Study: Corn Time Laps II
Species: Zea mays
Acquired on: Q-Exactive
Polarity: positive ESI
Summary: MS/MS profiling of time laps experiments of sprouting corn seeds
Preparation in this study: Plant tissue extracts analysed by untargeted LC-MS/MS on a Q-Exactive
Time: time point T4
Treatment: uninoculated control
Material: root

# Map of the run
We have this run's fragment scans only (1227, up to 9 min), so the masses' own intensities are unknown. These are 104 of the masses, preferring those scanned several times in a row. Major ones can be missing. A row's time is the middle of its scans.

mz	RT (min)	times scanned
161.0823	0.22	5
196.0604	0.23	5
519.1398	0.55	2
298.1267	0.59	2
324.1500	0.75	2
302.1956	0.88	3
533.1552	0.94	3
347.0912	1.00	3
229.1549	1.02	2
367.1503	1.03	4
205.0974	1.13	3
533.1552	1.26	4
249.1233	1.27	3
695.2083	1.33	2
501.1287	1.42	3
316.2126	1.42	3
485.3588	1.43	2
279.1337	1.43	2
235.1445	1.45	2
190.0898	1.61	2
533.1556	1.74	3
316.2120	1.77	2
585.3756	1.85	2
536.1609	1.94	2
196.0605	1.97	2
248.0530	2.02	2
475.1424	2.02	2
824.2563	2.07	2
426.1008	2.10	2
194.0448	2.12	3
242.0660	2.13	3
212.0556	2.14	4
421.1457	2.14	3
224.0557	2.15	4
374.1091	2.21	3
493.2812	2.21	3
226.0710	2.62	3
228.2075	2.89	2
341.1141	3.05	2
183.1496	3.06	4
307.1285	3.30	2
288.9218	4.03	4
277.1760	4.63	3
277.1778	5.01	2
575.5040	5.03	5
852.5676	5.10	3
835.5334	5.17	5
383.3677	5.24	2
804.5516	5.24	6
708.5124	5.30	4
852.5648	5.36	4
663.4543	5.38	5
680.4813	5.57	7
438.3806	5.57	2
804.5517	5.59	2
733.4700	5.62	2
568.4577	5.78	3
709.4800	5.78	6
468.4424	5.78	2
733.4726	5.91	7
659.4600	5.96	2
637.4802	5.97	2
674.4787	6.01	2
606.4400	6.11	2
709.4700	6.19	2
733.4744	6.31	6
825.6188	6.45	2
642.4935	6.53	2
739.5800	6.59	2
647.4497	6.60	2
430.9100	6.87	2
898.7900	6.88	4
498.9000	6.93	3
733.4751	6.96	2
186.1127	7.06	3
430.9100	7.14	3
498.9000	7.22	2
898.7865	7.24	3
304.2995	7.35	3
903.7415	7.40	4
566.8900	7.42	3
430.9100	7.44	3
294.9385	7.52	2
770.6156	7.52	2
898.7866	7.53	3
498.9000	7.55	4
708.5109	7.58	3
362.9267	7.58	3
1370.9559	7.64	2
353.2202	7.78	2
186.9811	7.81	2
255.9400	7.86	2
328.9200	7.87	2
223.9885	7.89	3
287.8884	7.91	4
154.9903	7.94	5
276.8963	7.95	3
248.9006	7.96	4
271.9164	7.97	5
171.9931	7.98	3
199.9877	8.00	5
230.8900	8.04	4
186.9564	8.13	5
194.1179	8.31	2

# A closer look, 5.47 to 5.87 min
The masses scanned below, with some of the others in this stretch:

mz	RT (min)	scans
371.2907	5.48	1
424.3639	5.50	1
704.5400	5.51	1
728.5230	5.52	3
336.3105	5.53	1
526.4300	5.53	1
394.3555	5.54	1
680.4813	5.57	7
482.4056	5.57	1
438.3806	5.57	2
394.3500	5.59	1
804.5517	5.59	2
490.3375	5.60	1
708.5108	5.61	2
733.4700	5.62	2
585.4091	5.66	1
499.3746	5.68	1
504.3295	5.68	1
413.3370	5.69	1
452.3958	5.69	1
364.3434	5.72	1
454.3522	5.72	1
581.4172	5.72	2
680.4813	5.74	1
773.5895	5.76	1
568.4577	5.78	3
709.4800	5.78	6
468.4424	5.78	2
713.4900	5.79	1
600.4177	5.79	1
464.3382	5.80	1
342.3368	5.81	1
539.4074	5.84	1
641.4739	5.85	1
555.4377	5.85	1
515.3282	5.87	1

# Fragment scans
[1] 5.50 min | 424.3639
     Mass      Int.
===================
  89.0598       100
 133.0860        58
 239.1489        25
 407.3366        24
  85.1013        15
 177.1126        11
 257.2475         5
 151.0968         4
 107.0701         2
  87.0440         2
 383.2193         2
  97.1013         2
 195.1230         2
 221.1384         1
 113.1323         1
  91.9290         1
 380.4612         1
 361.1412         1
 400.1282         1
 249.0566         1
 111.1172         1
[M+NH4]+ of C22H46O6; probably Laureth-5, CCCCCCCCCCCCOCCOCCOCCOCCOCCO or a near isomer. Likely class: Organooxygen compounds.
Annotated peaks:
  85.1013 = C6H13+
  151.0968 = C6H15O4+
  239.1489 = C10H23O6+ loss of C12H27N
  407.3366 = C22H47O6+ loss of NH3

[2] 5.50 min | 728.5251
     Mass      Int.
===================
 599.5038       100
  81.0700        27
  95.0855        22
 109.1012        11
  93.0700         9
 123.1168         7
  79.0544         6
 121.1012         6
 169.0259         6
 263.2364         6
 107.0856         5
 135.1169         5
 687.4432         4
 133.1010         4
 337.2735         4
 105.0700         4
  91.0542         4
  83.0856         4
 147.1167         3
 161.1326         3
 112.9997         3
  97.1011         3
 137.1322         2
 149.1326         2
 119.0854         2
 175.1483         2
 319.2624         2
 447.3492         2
[M+NH4]+ of C40H71O8P; probably CCCCCC=CCC=CCCCCCCCC(=O)OCC(COP(=O)(O)OC)OC(=O)CCCCCCCC=CCC=CCCCCC or a near isomer.
Annotated peaks:
  79.0544 = C6H7+
  81.0700 = C6H9+
  93.0700 = C7H9+
  95.0855 = C7H11+
  107.0856 = C8H11+
  109.1012 = C8H13+
  121.1012 = C9H13+
  123.1168 = C9H15+
  133.1010 = C10H13+
  135.1169 = C10H15+
  169.0259 = C4H10O5P+
  263.2364 = C18H31O+
  599.5038 = C39H67O4+

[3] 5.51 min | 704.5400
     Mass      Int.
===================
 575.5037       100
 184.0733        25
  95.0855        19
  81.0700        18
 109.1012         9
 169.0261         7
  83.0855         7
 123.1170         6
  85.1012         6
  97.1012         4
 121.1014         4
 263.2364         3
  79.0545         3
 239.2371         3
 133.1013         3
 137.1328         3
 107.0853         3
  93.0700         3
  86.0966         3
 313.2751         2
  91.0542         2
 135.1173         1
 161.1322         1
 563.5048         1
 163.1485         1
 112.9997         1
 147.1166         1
Fragments with one fitting formula: 123.1170 C9H15+, 109.1012 C8H13+, 95.0855 C7H11+, 85.1012 C6H13+, 83.0855 C6H11+, 81.0700 C6H9+.

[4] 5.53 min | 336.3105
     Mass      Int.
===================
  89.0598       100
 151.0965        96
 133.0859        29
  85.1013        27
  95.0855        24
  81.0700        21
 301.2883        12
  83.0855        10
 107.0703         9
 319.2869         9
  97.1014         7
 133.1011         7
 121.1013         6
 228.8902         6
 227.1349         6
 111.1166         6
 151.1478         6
[M+NH4]+ of C18H38O4; a weak lead is Triethylene Glycol Monododecyl Ether, CCCCCCCCCCCCOCCOCCOCCO or something close to it. Likely class: Organooxygen compounds.
Annotated peaks:
  81.0700 = C6H9+
  83.0855 = C6H11+
  85.1013 = C6H13+
  95.0855 = C7H11+
  97.1014 = C7H13+
  107.0703 = C4H11O3+
  111.1166 = C8H15+
  121.1013 = C9H13+
  133.1011 = C10H13+
  151.0965 = C6H15O4+ loss of C12H27N
  151.1478 = C11H19+

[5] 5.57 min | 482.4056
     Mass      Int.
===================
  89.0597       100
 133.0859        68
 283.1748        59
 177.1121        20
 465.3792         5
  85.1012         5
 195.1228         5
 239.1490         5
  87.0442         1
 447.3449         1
Ion C25H56NO7+, likely [M+NH4]+ of C25H52O7; structure open. Likely class: Organooxygen compounds.
Annotated peaks:
  85.1012 = C6H13+
  195.1228 = C8H19O5+
  239.1490 = C10H23O6+
  283.1748 = C12H27O7+ loss of C13H29N
  465.3792 = C25H53O7+ loss of NH3
Ranked candidates for C25H52O7 [M+NH4]+:
  CCCCCCCCCCCCCOCCOCCOCCOCCOCCOCCO (0.27)
  CCCCCCCCCCCC(C)OCCOCCOCCOCCOCCOCCO (in silico) (0.08)
  something else (0.65)

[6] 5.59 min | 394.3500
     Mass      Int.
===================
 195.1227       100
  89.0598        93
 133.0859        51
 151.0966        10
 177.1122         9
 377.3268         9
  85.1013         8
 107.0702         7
Fragments with one fitting formula: 151.0966 C6H15O4+, 133.0859 C6H13O3+, 107.0702 C4H11O3+, 89.0598 C4H9O2+, 85.1013 C6H13+. Often a marker: 133.0859 (polyethylene glycol unit), 89.0598 (polyethylene glycol unit); isomers are possible.

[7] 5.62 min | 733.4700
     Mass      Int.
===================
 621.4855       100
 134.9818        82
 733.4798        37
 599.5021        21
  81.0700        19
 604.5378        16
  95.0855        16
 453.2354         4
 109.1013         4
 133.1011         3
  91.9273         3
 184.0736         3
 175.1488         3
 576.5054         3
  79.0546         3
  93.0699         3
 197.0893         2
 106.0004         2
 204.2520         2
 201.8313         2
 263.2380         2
Tentative composition C40H69NaO8P+. The selected precursor is its M+2 isotope peak.

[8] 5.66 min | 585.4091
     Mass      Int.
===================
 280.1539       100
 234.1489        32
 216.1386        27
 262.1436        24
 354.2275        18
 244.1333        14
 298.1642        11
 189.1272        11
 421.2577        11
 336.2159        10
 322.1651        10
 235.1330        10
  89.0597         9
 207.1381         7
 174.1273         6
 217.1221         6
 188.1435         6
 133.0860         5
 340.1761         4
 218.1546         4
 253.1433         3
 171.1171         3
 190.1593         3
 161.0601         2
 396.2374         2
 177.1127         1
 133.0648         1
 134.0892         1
Fragments with one fitting formula: 174.1273 C12H16N+, 133.0860 C6H13O3+, 89.0597 C4H9O2+.

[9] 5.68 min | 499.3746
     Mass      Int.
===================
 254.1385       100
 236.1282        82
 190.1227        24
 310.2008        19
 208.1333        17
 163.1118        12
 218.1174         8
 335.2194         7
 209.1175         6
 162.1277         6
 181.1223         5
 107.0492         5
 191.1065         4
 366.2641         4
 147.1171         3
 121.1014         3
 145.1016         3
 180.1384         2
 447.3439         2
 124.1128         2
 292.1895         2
Tentative composition C27H51N2O6+.
Annotated peaks:
  107.0492 = C7H7O+
  162.1277 = C11H16N+
  163.1118 = C11H15O+
  181.1223 = C11H17O2+
  190.1227 = C12H16NO+
  191.1065 = C12H15O2+
  208.1333 = C12H18NO2+
  209.1175 = C12H17O3+
  218.1174 = C13H16NO2+
  236.1282 = C13H18NO3+
  254.1385 = C13H20NO4+
  310.2008 = C17H28NO4+ loss of C10H23NO2
  335.2194 = C15H31N2O6+ loss of C12H20
  366.2641 = C21H36NO4+ loss of C6H15NO2

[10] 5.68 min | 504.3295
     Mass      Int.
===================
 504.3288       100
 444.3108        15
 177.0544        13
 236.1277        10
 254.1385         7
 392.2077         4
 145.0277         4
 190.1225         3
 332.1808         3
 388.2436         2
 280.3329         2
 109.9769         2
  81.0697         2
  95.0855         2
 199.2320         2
Ion C27H47NNaO6+, likely [M+Na]+ of C27H47NO6; structure open. A better scan would help confirm this.
Annotated peaks:
  81.0697 = C6H9+
  95.0855 = C7H11+
  145.0277 = C9H5O2+
  177.0544 = C10H9O3+
  190.1225 = C12H16NO+
  236.1277 = C13H18NO3+
  254.1385 = C13H20NO4+
  444.3108 = C27H42NO4+
  504.3288 = precursor

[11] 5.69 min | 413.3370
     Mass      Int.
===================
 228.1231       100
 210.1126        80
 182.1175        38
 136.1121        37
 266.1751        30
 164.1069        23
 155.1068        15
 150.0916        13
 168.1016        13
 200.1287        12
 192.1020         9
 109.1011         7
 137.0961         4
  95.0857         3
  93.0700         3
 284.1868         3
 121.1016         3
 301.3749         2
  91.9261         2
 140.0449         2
Tentative composition C23H45N2O4+.
Annotated peaks:
  109.1011 = C8H13+
  136.1121 = C9H14N+
  137.0961 = C9H13O+
  150.0916 = C9H12NO+
  155.1068 = C9H15O2+
  164.1069 = C10H14NO+
  168.1016 = C9H14NO2+
  182.1175 = C10H16NO2+
  192.1020 = C11H14NO2+
  200.1287 = C10H18NO3+
  210.1126 = C11H16NO3+
  228.1231 = C11H18NO4+ loss of C12H27N

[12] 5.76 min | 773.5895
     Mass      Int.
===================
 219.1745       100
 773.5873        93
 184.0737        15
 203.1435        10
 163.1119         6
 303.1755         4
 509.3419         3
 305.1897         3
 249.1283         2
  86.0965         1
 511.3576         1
Tentative composition C54H77O3+.
Annotated peaks:
  163.1119 = C11H15O+
  203.1435 = C14H19O+
  219.1745 = C15H23O+
  773.5873 = precursor

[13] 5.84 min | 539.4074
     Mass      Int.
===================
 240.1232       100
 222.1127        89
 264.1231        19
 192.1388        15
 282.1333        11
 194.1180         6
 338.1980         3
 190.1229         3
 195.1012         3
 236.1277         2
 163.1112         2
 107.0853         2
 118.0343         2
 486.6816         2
Ranked ion formulas (unconfirmed): C30H55N2O6+ 0.25.

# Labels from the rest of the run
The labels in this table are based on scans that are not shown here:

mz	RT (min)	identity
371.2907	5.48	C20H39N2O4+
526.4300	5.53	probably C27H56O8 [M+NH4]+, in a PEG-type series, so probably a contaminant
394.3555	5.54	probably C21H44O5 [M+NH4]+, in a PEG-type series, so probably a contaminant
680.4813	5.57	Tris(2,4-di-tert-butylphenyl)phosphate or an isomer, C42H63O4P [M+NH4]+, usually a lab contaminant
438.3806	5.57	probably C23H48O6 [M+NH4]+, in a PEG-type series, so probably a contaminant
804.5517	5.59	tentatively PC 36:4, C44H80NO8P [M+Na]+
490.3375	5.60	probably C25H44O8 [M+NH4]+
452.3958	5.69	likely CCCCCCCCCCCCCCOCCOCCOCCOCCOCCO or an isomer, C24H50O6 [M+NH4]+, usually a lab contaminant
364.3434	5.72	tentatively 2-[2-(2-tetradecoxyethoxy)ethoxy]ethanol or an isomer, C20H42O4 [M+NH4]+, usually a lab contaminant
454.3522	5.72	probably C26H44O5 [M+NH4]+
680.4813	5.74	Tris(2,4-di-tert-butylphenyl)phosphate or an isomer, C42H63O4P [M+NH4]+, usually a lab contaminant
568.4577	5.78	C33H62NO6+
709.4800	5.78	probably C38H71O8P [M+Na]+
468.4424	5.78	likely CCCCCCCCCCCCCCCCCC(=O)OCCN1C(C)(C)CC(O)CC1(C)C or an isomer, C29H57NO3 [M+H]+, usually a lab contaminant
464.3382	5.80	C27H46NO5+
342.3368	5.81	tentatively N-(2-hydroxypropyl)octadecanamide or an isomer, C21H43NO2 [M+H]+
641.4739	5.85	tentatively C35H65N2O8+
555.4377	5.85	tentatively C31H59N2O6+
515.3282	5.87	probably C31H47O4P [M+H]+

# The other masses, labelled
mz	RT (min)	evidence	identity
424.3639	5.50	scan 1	likely Laureth-5 or an isomer, C22H46O6 [M+NH4]+, usually a lab contaminant
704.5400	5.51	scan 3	unassigned
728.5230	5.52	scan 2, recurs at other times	likely CCCCCC=CCC=CCCCCCCCC(=O)OCC(COP(=O)(O)OC)OC(=O)CCCCCCCC=CCC=CCCCCC or an isomer, C40H71O8P [M+NH4]+ (perhaps background, or a peak's tail)
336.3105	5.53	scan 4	tentatively Triethylene Glycol Monododecyl Ether or an isomer, C18H38O4 [M+NH4]+, usually a lab contaminant
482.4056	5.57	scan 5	probably C25H52O7 [M+NH4]+, in a PEG-type series, so probably a contaminant
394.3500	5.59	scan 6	unassigned
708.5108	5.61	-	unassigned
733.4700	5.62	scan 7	perhaps an isotope peak of C40H69NaO8P+
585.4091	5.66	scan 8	unassigned
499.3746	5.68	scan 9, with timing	probably [M+NH4]+ of the molecule that gives 504.3295 (C27H47NO6)
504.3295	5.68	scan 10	probably C27H47NO6 [M+Na]+
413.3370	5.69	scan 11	tentatively C23H45N2O4+
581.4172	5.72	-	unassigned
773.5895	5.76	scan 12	tentatively C54H77O3+
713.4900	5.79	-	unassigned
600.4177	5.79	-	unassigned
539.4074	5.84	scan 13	unassigned

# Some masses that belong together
- At 5.68 min, 2 masses probably come from one molecule, C27H47NO6: 504.3295 [M+Na]+ and 499.3746 [M+NH4]+.